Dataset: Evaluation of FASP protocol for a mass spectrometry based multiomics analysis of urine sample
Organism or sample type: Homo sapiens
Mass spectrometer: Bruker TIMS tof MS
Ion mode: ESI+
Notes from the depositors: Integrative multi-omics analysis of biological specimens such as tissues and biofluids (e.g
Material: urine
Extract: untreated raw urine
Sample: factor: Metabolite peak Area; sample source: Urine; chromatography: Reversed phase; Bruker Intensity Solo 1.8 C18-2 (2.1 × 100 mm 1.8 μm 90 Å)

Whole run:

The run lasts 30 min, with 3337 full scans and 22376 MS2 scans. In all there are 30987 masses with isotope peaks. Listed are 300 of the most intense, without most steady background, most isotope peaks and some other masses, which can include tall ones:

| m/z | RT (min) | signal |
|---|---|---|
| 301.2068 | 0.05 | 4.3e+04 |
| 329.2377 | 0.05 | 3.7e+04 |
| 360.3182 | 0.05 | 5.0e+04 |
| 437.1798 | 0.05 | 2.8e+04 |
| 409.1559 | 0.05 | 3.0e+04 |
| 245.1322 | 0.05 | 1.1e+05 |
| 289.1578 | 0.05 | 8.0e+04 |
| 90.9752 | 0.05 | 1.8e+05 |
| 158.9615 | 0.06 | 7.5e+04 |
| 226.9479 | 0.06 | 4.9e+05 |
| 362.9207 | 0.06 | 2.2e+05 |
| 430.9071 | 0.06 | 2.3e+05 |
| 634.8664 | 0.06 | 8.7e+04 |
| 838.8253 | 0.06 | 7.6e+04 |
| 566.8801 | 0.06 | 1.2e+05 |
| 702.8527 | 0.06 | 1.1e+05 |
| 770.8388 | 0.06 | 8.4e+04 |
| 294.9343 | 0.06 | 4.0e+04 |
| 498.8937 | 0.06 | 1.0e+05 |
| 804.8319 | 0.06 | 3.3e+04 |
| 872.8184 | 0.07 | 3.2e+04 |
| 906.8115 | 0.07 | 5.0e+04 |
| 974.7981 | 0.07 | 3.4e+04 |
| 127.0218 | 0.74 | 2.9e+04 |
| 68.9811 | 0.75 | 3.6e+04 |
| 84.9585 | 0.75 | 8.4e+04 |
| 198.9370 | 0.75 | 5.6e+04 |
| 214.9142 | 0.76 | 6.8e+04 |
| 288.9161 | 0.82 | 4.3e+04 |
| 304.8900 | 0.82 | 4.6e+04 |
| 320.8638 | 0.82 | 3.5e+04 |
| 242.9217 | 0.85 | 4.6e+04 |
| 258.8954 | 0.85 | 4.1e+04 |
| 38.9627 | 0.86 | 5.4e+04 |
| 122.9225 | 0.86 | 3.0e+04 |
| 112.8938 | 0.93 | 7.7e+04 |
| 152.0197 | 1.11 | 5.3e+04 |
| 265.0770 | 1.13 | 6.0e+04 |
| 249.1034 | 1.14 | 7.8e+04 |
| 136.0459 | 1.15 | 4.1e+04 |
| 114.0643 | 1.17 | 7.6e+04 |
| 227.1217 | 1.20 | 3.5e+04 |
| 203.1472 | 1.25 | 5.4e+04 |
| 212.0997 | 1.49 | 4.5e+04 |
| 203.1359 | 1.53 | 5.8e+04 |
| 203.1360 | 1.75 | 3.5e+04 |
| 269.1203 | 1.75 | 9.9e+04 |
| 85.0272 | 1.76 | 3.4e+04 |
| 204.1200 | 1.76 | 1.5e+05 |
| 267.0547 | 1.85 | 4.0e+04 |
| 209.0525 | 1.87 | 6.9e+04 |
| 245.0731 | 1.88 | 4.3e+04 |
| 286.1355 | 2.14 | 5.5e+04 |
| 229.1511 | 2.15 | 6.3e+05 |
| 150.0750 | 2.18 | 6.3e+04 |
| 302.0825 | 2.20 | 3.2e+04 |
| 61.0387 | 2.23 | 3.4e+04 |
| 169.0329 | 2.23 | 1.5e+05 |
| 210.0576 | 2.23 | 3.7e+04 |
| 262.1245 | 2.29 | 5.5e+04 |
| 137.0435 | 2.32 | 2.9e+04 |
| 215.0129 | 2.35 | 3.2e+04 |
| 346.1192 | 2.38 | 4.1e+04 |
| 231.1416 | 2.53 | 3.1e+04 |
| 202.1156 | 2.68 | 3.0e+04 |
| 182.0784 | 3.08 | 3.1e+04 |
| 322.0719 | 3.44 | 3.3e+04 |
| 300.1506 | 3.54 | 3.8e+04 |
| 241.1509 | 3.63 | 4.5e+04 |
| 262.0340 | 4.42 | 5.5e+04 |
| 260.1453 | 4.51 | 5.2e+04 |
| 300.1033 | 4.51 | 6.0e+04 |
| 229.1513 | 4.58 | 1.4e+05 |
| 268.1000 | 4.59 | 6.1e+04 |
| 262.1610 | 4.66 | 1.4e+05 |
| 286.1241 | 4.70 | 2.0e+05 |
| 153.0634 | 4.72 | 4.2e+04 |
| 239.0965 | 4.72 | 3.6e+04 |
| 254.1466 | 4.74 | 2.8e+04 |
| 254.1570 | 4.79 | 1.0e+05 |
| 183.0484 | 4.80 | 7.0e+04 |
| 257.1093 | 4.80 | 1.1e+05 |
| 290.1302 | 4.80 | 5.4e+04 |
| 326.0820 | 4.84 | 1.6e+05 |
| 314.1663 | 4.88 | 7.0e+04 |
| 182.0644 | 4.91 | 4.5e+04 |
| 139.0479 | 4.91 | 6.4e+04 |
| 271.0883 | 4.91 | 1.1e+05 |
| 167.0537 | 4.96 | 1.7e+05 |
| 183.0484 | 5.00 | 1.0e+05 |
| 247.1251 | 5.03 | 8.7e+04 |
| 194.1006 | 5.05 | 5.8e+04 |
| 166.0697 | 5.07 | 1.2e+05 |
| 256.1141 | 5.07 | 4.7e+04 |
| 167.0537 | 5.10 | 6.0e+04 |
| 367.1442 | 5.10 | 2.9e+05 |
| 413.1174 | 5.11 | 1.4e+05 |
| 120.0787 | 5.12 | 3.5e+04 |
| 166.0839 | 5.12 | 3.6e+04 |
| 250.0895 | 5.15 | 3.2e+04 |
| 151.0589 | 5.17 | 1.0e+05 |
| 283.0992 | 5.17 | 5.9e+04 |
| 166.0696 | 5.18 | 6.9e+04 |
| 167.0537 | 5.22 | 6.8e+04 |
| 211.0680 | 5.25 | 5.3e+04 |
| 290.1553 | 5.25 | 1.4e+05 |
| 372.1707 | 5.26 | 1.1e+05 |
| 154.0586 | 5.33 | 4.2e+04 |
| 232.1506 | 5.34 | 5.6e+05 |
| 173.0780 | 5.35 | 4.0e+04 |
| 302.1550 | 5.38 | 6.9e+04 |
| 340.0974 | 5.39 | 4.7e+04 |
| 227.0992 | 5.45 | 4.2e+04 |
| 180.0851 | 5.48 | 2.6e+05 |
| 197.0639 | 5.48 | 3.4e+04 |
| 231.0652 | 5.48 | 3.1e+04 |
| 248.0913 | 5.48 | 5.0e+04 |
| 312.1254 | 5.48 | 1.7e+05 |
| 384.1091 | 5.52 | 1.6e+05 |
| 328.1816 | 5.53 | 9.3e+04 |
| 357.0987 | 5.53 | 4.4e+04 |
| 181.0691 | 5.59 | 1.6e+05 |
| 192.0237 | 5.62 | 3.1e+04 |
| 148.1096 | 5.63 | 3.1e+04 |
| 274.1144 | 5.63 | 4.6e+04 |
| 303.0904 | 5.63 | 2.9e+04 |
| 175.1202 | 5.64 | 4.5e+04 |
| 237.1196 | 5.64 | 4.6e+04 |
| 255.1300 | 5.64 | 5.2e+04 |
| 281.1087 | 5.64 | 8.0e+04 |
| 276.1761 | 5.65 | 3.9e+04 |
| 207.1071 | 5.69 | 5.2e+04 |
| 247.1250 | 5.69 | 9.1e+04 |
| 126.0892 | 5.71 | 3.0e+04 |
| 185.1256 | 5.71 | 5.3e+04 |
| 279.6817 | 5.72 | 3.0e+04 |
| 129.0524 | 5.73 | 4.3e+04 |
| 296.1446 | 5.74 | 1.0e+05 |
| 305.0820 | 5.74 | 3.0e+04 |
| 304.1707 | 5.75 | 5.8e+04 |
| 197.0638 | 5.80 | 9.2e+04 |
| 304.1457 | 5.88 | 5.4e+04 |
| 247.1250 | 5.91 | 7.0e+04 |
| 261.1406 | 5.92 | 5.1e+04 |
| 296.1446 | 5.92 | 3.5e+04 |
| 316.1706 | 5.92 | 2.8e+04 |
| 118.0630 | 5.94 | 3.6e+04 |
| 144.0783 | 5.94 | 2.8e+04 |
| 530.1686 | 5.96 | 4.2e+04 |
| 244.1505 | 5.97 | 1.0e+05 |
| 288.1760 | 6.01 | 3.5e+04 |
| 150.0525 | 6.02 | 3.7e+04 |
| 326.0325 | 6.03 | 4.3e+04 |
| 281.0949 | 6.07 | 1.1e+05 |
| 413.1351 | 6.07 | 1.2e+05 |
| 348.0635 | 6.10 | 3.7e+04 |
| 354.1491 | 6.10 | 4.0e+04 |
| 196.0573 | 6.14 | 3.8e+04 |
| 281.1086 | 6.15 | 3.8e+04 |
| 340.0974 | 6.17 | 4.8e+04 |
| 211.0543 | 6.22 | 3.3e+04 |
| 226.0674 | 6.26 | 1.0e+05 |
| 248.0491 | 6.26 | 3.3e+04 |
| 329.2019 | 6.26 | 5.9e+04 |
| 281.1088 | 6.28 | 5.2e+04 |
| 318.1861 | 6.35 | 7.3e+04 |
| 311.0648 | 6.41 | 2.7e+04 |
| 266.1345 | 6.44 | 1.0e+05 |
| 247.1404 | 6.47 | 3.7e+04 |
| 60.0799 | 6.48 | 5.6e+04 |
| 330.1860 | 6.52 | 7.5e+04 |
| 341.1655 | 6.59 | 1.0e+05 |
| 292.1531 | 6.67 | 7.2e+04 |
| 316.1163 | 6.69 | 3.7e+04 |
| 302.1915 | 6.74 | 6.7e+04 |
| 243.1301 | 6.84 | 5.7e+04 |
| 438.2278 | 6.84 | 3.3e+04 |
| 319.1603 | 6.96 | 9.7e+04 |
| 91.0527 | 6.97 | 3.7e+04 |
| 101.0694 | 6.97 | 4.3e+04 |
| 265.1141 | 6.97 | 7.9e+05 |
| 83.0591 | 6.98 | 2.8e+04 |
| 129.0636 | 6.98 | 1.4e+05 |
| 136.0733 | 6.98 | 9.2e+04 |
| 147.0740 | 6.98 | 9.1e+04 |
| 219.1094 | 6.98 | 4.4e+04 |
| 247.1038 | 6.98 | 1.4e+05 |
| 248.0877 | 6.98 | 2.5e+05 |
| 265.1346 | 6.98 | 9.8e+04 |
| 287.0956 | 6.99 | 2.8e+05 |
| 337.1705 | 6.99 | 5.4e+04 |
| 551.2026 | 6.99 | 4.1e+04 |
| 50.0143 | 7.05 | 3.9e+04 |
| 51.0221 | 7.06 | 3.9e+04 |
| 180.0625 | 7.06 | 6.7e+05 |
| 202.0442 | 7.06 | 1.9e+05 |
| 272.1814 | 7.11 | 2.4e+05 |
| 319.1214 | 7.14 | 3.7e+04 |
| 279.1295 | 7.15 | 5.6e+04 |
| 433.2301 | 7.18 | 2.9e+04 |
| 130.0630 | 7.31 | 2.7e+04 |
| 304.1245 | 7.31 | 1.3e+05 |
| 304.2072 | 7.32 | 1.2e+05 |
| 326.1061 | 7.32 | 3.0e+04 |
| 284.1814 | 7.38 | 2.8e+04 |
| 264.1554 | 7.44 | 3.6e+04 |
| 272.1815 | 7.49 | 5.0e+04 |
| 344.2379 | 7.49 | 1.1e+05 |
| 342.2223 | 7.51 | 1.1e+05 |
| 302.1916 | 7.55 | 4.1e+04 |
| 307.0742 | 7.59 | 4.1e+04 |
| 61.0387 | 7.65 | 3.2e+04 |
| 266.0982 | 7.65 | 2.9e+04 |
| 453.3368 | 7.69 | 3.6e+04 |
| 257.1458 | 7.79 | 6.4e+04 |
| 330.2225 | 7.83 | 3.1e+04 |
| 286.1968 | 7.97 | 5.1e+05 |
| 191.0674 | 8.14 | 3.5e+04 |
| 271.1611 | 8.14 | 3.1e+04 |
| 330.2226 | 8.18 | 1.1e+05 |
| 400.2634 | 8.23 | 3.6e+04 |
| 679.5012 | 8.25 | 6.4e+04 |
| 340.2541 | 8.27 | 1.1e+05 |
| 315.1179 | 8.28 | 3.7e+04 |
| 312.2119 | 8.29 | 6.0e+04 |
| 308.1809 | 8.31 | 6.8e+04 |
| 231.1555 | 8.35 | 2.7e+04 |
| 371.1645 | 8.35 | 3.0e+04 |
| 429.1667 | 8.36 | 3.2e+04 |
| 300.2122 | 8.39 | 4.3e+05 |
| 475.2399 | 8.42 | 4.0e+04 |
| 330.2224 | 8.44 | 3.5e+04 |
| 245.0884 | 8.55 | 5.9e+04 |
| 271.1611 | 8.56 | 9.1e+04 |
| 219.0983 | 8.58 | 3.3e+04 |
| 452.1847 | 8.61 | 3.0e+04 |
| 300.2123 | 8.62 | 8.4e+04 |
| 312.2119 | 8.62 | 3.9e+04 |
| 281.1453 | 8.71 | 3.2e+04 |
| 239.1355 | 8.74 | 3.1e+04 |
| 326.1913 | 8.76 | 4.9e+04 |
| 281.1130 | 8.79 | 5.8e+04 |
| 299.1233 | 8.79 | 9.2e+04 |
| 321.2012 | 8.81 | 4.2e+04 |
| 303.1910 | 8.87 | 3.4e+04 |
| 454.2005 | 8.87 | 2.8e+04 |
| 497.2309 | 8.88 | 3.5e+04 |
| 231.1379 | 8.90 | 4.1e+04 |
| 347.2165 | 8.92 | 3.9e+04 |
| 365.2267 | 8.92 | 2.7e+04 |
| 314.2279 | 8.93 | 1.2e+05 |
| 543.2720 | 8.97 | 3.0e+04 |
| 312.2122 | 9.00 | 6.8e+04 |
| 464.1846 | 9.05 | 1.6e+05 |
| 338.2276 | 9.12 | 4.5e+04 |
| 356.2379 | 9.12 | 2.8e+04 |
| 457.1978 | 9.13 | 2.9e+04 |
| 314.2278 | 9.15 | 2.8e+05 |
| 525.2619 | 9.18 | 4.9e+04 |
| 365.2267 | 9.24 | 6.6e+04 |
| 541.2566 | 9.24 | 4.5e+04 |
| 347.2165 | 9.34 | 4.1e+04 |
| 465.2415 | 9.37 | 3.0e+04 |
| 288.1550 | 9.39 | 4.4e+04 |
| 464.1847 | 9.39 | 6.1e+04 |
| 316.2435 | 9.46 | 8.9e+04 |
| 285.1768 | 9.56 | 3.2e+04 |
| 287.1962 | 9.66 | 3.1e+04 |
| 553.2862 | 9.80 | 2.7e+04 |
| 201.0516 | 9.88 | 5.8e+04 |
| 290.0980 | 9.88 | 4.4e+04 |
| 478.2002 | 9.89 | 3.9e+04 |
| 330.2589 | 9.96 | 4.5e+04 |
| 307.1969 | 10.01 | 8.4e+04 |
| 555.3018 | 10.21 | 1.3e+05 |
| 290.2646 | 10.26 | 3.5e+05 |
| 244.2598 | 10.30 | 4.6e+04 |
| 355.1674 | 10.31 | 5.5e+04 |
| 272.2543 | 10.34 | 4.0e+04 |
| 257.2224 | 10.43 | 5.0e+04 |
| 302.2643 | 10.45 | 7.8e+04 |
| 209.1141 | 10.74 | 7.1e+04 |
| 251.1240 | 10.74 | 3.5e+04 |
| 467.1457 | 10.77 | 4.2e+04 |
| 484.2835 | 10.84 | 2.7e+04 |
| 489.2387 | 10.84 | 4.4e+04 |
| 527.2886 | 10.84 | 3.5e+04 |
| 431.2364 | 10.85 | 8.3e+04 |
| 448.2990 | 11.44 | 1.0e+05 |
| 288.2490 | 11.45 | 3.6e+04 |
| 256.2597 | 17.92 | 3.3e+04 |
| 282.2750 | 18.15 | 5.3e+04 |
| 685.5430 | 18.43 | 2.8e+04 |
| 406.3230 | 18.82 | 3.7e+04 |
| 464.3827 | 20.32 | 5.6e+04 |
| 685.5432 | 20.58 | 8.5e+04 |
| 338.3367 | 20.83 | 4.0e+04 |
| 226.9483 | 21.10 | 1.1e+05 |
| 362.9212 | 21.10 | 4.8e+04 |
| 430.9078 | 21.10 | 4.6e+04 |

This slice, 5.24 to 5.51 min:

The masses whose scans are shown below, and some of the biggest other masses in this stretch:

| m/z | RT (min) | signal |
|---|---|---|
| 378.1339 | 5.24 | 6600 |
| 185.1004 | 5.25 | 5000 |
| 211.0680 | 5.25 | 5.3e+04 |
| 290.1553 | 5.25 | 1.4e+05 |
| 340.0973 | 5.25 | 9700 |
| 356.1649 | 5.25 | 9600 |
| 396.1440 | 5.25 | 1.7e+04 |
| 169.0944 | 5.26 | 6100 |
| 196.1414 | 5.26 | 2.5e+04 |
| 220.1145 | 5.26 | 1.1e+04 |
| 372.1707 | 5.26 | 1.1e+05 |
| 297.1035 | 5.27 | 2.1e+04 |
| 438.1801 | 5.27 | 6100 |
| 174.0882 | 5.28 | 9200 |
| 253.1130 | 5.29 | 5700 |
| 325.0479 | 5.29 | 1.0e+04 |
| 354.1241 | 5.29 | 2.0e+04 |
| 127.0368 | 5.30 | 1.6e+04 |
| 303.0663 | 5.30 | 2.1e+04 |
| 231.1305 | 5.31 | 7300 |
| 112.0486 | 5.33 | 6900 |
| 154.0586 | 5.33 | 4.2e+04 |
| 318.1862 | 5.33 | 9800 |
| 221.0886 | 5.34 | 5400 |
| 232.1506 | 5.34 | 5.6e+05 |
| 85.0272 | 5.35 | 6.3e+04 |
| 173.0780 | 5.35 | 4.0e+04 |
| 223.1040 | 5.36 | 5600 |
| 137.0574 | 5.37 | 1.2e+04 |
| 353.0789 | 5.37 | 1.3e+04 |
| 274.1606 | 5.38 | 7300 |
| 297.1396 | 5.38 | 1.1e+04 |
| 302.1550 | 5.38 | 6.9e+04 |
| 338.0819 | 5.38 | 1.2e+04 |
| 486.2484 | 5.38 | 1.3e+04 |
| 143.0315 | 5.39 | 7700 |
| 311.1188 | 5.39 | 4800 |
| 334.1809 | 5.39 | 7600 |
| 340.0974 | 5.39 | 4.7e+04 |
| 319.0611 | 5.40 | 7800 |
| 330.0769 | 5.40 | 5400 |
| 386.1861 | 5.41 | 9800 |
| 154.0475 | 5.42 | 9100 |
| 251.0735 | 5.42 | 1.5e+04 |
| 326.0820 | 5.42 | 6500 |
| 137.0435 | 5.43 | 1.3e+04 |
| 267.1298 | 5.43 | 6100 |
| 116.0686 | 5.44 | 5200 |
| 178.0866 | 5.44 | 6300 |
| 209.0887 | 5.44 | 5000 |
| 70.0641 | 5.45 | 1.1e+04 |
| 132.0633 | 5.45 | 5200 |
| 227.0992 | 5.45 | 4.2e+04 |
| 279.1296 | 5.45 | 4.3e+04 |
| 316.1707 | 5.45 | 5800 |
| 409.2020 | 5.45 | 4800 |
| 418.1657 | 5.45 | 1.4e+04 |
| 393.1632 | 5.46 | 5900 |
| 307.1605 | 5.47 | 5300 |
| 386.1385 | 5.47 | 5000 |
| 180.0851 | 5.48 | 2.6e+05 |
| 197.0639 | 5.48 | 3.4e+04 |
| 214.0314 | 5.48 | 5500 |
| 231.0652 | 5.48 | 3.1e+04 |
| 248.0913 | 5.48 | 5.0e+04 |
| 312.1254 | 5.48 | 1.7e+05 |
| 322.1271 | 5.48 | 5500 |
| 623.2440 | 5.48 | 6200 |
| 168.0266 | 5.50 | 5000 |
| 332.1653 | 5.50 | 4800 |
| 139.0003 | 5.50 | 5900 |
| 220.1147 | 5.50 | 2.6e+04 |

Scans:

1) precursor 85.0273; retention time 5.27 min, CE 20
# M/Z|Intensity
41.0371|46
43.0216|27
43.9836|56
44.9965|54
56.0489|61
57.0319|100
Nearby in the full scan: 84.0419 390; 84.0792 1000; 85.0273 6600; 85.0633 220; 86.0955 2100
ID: Best ion formula, uncertain: C4H5O2+.
Peak assignments: 57.0319 C3H5O+ (CO lost) | 44.9965 CHO2+ (C3H4 lost) | 41.0371 C3H5+ (CO2 lost)

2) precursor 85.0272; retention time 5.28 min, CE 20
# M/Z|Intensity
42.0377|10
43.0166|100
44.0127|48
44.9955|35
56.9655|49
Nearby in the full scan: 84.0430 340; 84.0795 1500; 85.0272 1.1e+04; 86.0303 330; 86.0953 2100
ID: The ion is C4H5O2+. May be an in-source fragment.
Peak assignments: 44.9955 CHO2+ (C3H4 lost) | 43.0166 C2H3O+ (C2H2O lost)

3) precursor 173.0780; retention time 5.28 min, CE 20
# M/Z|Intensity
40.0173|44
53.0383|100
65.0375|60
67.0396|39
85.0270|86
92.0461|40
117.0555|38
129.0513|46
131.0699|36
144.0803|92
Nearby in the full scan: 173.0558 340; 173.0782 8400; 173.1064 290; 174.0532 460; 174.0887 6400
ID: Best ion formula, uncertain: C8H13O4+. A better scan would help confirm this.
Peak assignments: 131.0699 C6H11O3+ (C2H2O lost) | 117.0555 C5H9O3+ (C3H4O lost) | 85.0270 C4H5O2+ (C4H8O2 lost) | 65.0375 C5H5+ | 53.0383 C4H5+

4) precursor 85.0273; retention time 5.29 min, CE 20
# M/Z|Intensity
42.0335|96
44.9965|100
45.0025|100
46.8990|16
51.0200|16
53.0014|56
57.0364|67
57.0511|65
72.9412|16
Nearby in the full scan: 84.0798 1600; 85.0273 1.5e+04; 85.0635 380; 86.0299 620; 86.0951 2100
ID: Comes out with scan 3, which has this ion among its fragments, so it may be a piece broken off in the ion source. From this scan alone: The ion is C4H5O2+. A better scan would help confirm this. Some main peaks are unassigned, so the spectrum may be mixed.

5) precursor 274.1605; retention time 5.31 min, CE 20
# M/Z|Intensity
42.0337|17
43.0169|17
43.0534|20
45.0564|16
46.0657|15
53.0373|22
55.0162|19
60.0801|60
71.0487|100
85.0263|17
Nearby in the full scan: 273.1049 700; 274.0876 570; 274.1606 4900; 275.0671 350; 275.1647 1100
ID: Best ion formula, uncertain: C13H24NO5+. A better scan would help confirm this.
Peak assignments: 85.0263 C4H5O2+ | 71.0487 C4H7O+ | 60.0801 C3H10N+ | 55.0162 C3H3O+ | 53.0373 C4H5+ | 46.0657 C2H8N+ | 43.0534 C3H7+ | 43.0169 C2H3O+ | 42.0337 C2H4N+

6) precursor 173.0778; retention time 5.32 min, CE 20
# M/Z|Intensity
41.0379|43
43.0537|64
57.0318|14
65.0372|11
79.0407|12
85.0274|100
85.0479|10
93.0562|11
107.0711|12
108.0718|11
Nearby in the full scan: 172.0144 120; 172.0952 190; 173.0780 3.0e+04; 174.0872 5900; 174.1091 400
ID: The ion is C8H13O4+. May be an in-source fragment.
Peak assignments: 107.0711 C4H11O3+ (C4H2O lost) | 85.0274 C4H5O2+ (C4H8O2 lost) | 65.0372 C5H5+ | 57.0318 C3H5O+ | 43.0537 C3H7+ | 41.0379 C3H5+

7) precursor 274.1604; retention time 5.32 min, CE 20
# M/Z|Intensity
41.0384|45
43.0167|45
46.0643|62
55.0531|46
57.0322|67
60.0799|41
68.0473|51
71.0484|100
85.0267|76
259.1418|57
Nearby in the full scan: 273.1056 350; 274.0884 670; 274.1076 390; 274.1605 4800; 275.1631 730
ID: Best ion formula, uncertain: C13H24NO5+. A better scan would help confirm this.
Peak assignments: 85.0267 C4H5O2+ | 71.0484 C4H7O+ | 68.0473 C4H6N+ | 60.0799 C3H10N+ | 57.0322 C3H5O+ | 55.0531 C4H7+ | 46.0643 C2H8N+ | 43.0167 C2H3O+ | 41.0384 C3H5+

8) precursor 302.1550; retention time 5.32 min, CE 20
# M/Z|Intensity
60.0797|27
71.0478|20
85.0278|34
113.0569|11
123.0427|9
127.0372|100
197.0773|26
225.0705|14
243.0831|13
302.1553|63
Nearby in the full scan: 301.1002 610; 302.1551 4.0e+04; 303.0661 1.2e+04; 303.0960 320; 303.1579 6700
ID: C14H24NO6+; most likely C14H23NO6 as [M+H]+. No structure assigned. Class: Fatty Acyls.
Peak assignments: 302.1553 C14H24NO6+ (precursor) | 243.0831 C11H15O6+ (C3H9N lost) | 127.0372 C6H7O3+ | 123.0427 C7H7O2+ | 85.0278 C4H5O2+ | 71.0478 C4H7O+ | 60.0797 C3H10N+

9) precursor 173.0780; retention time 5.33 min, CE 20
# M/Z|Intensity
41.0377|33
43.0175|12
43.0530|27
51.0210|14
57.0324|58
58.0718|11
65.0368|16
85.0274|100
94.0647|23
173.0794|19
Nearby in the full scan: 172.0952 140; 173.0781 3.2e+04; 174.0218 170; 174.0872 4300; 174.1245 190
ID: Mass differences fit C5H8O4 to 41.0377. Fragments with one fitting formula: 57.0324 C3H5O+, 43.0530 C3H7+, 41.0377 C3H5+. Ranked ion formulas (unconfirmed): C8H13O4+ 0.43. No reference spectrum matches.

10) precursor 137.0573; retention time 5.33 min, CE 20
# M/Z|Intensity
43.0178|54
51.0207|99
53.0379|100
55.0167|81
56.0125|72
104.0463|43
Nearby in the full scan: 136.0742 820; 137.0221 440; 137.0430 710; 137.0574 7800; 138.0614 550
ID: The ion is C8H9O2+. A better scan would help confirm this.
Peak assignments: 55.0167 C3H3O+ (C5H6O lost) | 53.0379 C4H5+ (C4H4O2 lost) | 43.0178 C2H3O+ (C6H6O lost)

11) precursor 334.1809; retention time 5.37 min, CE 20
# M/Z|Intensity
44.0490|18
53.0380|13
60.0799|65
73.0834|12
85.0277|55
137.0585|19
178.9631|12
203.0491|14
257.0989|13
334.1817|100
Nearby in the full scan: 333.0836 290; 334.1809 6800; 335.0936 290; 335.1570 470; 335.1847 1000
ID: Best ion formula, uncertain: C15H28NO7+. The call may need more than this one scan.
Peak assignments: 334.1817 C15H28NO7+ (precursor) | 257.0989 C12H17O6+ | 137.0585 C8H9O2+ | 85.0277 C4H5O2+ | 53.0380 C4H5+

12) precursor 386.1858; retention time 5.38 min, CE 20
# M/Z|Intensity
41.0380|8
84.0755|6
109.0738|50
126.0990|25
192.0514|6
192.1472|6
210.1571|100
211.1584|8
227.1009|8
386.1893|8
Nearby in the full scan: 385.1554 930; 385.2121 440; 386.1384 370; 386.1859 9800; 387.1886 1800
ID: Mass differences fit C6H8O6 to 210.1571. Fragments with one fitting formula: 41.0380 C3H5+. Formula: undetermined. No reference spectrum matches.

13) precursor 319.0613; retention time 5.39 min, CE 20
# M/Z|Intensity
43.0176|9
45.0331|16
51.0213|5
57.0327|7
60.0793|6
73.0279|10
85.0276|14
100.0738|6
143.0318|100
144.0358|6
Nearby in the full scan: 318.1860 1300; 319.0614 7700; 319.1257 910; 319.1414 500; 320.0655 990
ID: C12H15O10+; most likely C12H14O10 as [M+H]+. No structure assigned. A better scan would help confirm this.
Peak assignments: 143.0318 C6H7O4+ | 85.0276 C4H5O2+ | 73.0279 C3H5O2+ | 57.0327 C3H5O+ | 51.0213 C4H3+ | 45.0331 C2H5O+ | 43.0176 C2H3O+

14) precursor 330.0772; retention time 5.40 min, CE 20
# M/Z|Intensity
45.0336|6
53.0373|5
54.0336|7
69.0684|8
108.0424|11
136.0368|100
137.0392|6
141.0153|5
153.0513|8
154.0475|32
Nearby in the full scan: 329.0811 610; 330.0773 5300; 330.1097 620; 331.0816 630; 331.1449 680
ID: Best ion formula, uncertain: C13H16NO9+. A better scan would help confirm this.
Peak assignments: 154.0475 C7H8NO3+ | 108.0424 C6H6NO+ | 69.0684 C5H9+ | 54.0336 C3H4N+ | 53.0373 C4H5+ | 45.0336 C2H5O+

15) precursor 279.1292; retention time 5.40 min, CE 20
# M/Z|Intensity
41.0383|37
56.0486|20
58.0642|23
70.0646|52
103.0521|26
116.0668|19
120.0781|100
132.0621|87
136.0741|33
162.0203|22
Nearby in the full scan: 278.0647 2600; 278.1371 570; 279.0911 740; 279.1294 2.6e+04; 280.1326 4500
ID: C14H19N2O4+; most likely C14H18N2O4 as [M+H]+. No structure assigned. A better scan would help confirm this.
Peak assignments: 136.0741 C8H10NO+ | 103.0521 C8H7+ | 70.0646 C4H8N+ | 58.0642 C3H8N+ | 56.0486 C3H6N+ | 41.0383 C3H5+
Ranked candidates for C14H18N2O4 [M+H]+: 0.44 NC(Cc1ccccc1)C(=O)N1CC(O)CC1C(=O)O | 0.56 none of these

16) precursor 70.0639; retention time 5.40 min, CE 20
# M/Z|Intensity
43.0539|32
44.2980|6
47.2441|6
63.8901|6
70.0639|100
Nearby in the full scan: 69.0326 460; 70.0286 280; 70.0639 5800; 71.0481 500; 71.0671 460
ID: The ion is C4H8N+. A better scan would help confirm this.
Peak assignments: 70.0639 C4H8N+ (precursor) | 43.0539 C3H7+ (HCN lost)

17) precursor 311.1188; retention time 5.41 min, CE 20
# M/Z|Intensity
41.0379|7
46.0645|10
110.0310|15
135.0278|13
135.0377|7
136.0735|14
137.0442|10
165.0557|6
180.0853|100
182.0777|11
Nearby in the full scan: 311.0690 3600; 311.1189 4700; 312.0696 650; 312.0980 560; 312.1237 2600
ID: Fragments with one fitting formula: 46.0645 C2H8N+, 41.0379 C3H5+. Formula: undetermined. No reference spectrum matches. The spectrum may be mixed.

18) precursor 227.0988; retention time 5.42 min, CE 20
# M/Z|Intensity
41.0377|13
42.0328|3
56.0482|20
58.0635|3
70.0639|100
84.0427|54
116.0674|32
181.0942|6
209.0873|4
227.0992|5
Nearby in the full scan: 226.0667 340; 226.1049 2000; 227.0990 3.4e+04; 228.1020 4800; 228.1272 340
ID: C10H15N2O4+; most likely C10H14N2O4 as [M+H]+. No structure assigned.
Peak assignments: 227.0992 C10H15N2O4+ (precursor) | 181.0942 C9H13N2O2+ (CH2O2 lost) | 84.0427 C4H6NO+ | 70.0639 C4H8N+ | 56.0482 C3H6N+ | 41.0377 C3H5+

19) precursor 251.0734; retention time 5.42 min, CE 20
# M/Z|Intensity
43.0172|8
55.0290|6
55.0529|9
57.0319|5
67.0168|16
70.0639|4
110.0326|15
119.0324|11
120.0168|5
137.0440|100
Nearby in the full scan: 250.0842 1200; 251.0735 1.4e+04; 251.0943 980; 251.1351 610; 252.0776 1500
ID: The ion is C10H11N4O4+. A better scan would help confirm this.
Peak assignments: 137.0440 C5H5N4O+ | 119.0324 C4H7O4+ | 110.0326 C4H4N3O+ | 70.0639 C4H8N+ | 67.0168 C4H3O+ | 55.0529 C4H7+ | 55.0290 C2H3N2+ | 43.0172 C2H3O+
Ranked candidates: 0.05 Inosine, O=c1nc[nH]c2c1ncn2C1OC(CO)C(O)C1O as [M+H-H2O]+ | 0.05 O=C1CC(c2cnn3c(=O)[nH]cnc23)OC1CO as [M+H]+ | 0.04 O=c1[nH]cnc2c1ncn2C1OC(CO)C2OC21 as [M+H]+ | 0.86 none of these

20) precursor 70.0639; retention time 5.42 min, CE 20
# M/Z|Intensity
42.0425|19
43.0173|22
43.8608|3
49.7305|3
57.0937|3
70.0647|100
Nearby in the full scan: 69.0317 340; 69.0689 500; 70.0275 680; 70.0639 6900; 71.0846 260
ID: The ion is C4H8N+. May be an in-source fragment.

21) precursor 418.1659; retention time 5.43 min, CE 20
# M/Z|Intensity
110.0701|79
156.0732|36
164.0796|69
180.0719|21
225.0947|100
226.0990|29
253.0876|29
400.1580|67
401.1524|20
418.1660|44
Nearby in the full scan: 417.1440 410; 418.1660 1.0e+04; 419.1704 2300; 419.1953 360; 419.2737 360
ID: C19H24N5O6+; most likely C19H23N5O6 as [M+H]+. No structure assigned. A better scan would help confirm this.
Peak assignments: 418.1660 C19H24N5O6+ (precursor) | 400.1580 C19H22N5O5+ (H2O lost) | 253.0876 C16H13O3+ | 164.0796 C8H10N3O+ | 110.0701 C5H8N3+
Ranked candidates for C19H23N5O6 [M+H]+: 0.30 NC(CC(=O)O)C(=O)NC(Cc1cnc[nH]1)C(=O)NC(Cc1ccccc1)C(=O)O | 0.70 none of these

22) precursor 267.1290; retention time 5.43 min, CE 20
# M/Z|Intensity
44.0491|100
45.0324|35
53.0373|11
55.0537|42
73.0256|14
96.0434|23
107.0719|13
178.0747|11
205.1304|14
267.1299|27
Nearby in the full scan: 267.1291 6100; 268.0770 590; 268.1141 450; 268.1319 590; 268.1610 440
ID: Best ion formula, uncertain: C13H19N2O4+. The call may need more than this one scan.
Peak assignments: 267.1299 C13H19N2O4+ (precursor) | 96.0434 C5H6NO+ | 55.0537 C4H7+ | 53.0373 C4H5+ | 45.0324 C2H5O+ | 44.0491 C2H6N+

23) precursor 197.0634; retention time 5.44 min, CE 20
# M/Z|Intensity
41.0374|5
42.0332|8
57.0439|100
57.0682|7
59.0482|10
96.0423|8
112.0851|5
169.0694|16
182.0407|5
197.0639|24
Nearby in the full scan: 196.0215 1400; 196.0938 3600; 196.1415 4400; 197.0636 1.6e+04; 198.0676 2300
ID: C7H9N4O3+; most likely C7H8N4O3 as [M+H]+. No structure assigned.
Peak assignments: 197.0639 C7H9N4O3+ (precursor) | 169.0694 C6H9N4O2+ (CO lost) | 59.0482 C3H7O+ | 57.0682 C4H9+ | 57.0439 C2H5N2+ | 42.0332 C2H4N+ | 41.0374 C3H5+
Ranked candidates for C7H8N4O3 [M+H]+: 0.44 1,3-dimethyluric acid, Cn1c(=O)c2[nH]c(=O)[nH]c2n(C)c1=O | 0.07 1,9-dimethyluric acid, Cn1c(=O)[nH]c2c([nH]c(=O)n2C)c1=O | 0.04 CN1C(=O)NC2=NC(=O)N(C)C2C1=O | 0.45 none of these

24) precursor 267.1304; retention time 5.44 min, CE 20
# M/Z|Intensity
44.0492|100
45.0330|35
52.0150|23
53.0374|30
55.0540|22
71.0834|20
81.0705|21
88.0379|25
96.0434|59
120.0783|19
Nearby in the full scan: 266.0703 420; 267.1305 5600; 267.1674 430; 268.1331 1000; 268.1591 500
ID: Fragments with one fitting formula: 88.0379 C3H6NO2+, 81.0705 C6H9+, 71.0834 C5H11+, 55.0540 C4H7+, 45.0330 C2H5O+, 44.0492 C2H6N+. Ranked ion formulas (unconfirmed): C13H19N2O4+ 0.08. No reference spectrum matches.

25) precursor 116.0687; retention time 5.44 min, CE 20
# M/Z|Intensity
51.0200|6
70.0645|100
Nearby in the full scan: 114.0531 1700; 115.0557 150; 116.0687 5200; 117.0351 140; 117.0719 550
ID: Best ion formula, uncertain: C5H10NO2+. May be an in-source fragment.
Peak assignments: 70.0645 C4H8N+ (CH2O2 lost)

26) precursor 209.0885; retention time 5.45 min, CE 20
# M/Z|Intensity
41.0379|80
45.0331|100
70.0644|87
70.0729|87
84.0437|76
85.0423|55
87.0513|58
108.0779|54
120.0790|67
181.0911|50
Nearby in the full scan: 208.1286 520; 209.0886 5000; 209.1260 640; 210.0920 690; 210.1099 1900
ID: Best ion formula, uncertain: C10H13N2O3+. Another ion of the same compound would help confirm this.
Peak assignments: 120.0790 C8H10N+ (C2H3NO3 lost) | 84.0437 C4H6NO+ | 70.0644 C4H8N+ | 45.0331 C2H5O+ | 41.0379 C3H5+

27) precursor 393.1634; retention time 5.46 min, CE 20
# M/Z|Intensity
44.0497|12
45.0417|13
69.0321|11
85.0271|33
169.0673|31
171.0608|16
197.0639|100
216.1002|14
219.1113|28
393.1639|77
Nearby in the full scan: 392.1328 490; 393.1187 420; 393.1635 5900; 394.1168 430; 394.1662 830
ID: Fragments with one fitting formula: 44.0497 C2H6N+. Formula: undetermined. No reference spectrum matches.

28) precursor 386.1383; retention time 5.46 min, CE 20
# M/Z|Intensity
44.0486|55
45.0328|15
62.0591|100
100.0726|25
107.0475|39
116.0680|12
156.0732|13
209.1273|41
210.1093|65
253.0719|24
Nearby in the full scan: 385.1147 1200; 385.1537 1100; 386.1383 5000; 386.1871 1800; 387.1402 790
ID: Mass differences fit C6H8O6 to 210.1093. Fragments with one fitting formula: 62.0591 C2H8NO+, 45.0328 C2H5O+, 44.0486 C2H6N+. Formula: undetermined. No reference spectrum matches.

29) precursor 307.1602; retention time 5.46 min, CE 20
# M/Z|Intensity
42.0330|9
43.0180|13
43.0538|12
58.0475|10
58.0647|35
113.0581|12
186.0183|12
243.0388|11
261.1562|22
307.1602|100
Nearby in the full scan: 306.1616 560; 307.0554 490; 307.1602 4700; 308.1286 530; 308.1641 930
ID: Mass differences fit CH2O2 to 261.1562. Fragments with one fitting formula: 58.0647 C3H8N+, 43.0538 C3H7+, 43.0180 C2H3O+, 42.0330 C2H4N+. Ranked ion formulas (unconfirmed): C11H23N4O6+ 0.35; C16H23N2O4+ 0.12. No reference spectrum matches.

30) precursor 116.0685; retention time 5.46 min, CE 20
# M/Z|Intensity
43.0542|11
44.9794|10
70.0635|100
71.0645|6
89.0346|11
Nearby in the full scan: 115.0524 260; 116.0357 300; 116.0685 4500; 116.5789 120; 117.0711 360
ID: [M+H]+ of C5H9NO2, probably Proline, O=C(O)C1CCCN1. A better scan would help confirm this.
Peak assignments: 70.0635 C4H8N+ pyrrolinium (proline/pyrrolidine immonium) | 43.0542 C3H7+ (C2H3NO2 lost)
Ranked candidates for C5H9NO2 [M+H]+: 0.75 Proline, O=C(O)C1CCCN1 | 0.25 none of these

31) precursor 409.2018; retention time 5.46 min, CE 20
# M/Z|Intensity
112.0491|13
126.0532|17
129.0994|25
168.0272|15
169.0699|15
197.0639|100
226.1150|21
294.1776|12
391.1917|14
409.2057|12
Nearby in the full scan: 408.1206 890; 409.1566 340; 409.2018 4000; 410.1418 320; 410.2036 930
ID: Mass differences fit H2O to 391.1917. Formula: undetermined. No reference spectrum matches.

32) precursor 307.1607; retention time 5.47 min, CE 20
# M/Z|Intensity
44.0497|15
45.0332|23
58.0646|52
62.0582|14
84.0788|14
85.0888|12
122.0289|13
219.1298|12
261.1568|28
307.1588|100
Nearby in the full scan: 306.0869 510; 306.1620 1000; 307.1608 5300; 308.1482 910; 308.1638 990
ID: Mass differences fit CH2O2 to 261.1568. Fragments with one fitting formula: 84.0788 C5H10N+, 62.0582 C2H8NO+, 58.0646 C3H8N+, 45.0332 C2H5O+, 44.0497 C2H6N+. Possible markers: 84.0788 (lysine or pipecolate immonium). Ranked ion formulas (unconfirmed): C16H23N2O4+ 0.32. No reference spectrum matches.

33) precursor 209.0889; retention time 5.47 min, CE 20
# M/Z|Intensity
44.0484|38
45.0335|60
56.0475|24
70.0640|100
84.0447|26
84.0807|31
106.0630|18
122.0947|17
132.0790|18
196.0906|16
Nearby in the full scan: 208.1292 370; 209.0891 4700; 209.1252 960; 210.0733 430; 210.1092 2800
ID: Fragments with one fitting formula: 84.0807 C5H10N+, 84.0447 C4H6NO+, 70.0640 C4H8N+, 56.0475 C3H6N+, 45.0335 C2H5O+, 44.0484 C2H6N+. Possible markers: 84.0807 (lysine or pipecolate immonium), 84.0447 (glutamate or glutamine fragment), 70.0640 (proline immonium). Ranked ion formulas (unconfirmed): C10H13N2O3+ 0.23. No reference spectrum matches.

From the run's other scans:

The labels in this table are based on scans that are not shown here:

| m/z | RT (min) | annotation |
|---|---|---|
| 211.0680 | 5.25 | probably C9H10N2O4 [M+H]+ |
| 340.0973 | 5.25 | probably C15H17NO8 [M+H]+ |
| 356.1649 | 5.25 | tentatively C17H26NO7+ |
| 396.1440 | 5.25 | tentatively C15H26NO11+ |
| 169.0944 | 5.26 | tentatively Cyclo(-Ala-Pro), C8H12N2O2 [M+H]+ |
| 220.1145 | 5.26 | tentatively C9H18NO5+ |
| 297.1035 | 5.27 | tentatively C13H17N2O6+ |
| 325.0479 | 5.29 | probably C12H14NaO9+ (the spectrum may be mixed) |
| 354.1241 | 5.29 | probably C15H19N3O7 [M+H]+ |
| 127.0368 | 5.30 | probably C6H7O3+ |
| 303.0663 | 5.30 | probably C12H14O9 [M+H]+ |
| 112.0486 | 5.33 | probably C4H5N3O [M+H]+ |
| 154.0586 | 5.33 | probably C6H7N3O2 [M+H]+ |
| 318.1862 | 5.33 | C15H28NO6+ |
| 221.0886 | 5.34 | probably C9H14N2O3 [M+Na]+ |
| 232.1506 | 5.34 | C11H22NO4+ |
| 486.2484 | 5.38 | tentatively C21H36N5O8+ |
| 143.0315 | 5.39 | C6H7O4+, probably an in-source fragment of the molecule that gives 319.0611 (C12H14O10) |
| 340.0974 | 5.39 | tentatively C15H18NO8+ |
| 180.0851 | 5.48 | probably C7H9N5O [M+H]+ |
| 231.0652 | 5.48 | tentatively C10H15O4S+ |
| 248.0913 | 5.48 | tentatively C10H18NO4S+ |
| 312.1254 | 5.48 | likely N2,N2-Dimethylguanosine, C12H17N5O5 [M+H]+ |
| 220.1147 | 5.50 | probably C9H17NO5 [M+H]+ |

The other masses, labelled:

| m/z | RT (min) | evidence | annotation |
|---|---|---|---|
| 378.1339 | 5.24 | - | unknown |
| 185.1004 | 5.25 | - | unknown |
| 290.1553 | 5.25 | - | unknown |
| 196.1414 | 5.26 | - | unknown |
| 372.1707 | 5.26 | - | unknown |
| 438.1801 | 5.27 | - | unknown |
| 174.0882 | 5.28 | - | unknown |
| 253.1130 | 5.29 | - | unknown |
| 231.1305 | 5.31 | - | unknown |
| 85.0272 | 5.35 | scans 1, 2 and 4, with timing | C4H5O2+, probably an in-source fragment of the molecule that gives 302.1550 (C14H23NO6) |
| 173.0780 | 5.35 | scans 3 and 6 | tentatively C8H13O4+ |
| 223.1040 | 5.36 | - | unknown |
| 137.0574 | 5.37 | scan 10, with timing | C8H9O2+, probably an in-source fragment of the molecule that gives 334.1809 (tentatively C15H28NO7+) |
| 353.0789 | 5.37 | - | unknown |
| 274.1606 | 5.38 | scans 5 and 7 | tentatively C13H24NO5+ |
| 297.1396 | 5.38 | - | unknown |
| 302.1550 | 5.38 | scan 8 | probably C14H23NO6 [M+H]+ |
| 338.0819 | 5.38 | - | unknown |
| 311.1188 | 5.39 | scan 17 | unknown |
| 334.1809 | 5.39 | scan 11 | tentatively C15H28NO7+ |
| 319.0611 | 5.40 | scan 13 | probably C12H14O10 [M+H]+ |
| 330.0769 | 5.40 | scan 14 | tentatively C13H16NO9+ |
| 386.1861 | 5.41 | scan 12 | unknown |
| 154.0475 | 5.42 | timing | probably an in-source fragment of the molecule that gives 330.0769 (tentatively C13H16NO9+) |
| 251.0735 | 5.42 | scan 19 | probably C10H11N4O4+ |
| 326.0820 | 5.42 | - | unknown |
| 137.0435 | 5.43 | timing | probably an in-source fragment of the molecule that gives 251.0735 (C10H11N4O4+) |
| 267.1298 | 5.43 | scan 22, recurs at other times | tentatively C13H19N2O4+ (perhaps background, or a peak's tail) |
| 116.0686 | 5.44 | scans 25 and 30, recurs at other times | likely Proline, C5H9NO2 [M+H]+ (perhaps background, or a peak's tail) |
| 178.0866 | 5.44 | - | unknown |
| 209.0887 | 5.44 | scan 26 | tentatively C10H13N2O3+ |
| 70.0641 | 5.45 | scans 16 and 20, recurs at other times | probably C4H8N+ (perhaps background, or a peak's tail) |
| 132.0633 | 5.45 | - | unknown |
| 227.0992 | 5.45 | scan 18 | probably C10H14N2O4 [M+H]+ |
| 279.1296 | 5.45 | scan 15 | probably C14H18N2O4 [M+H]+ |
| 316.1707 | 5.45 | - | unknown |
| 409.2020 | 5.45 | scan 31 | unknown |
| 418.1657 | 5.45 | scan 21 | probably C19H23N5O6 [M+H]+ |
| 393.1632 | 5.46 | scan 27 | unknown |
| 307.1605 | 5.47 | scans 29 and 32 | unknown |
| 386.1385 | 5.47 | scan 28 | unknown |
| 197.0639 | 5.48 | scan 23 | probably C7H8N4O3 [M+H]+ |
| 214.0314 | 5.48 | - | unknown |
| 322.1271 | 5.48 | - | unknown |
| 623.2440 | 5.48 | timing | probably [2M+H]+ of the molecule that gives 312.1254 (likely N2,N2-Dimethylguanosine) |
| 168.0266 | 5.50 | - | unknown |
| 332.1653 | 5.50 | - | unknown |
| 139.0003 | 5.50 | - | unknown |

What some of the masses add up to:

- At 5.38 min, 2 masses probably come from one molecule, C14H23NO6: 302.1550 [M+H]+ and 85.0272 fragment.
- At 5.40 min, 2 masses probably come from one molecule, C12H14O10: 319.0611 [M+H]+ and 143.0315 fragment.
- At 5.48 min, 2 masses probably come from one molecule, likely N2,N2-Dimethylguanosine (C12H17N5O5): 312.1254 [M+H]+ and 623.2440 [2M+H]+.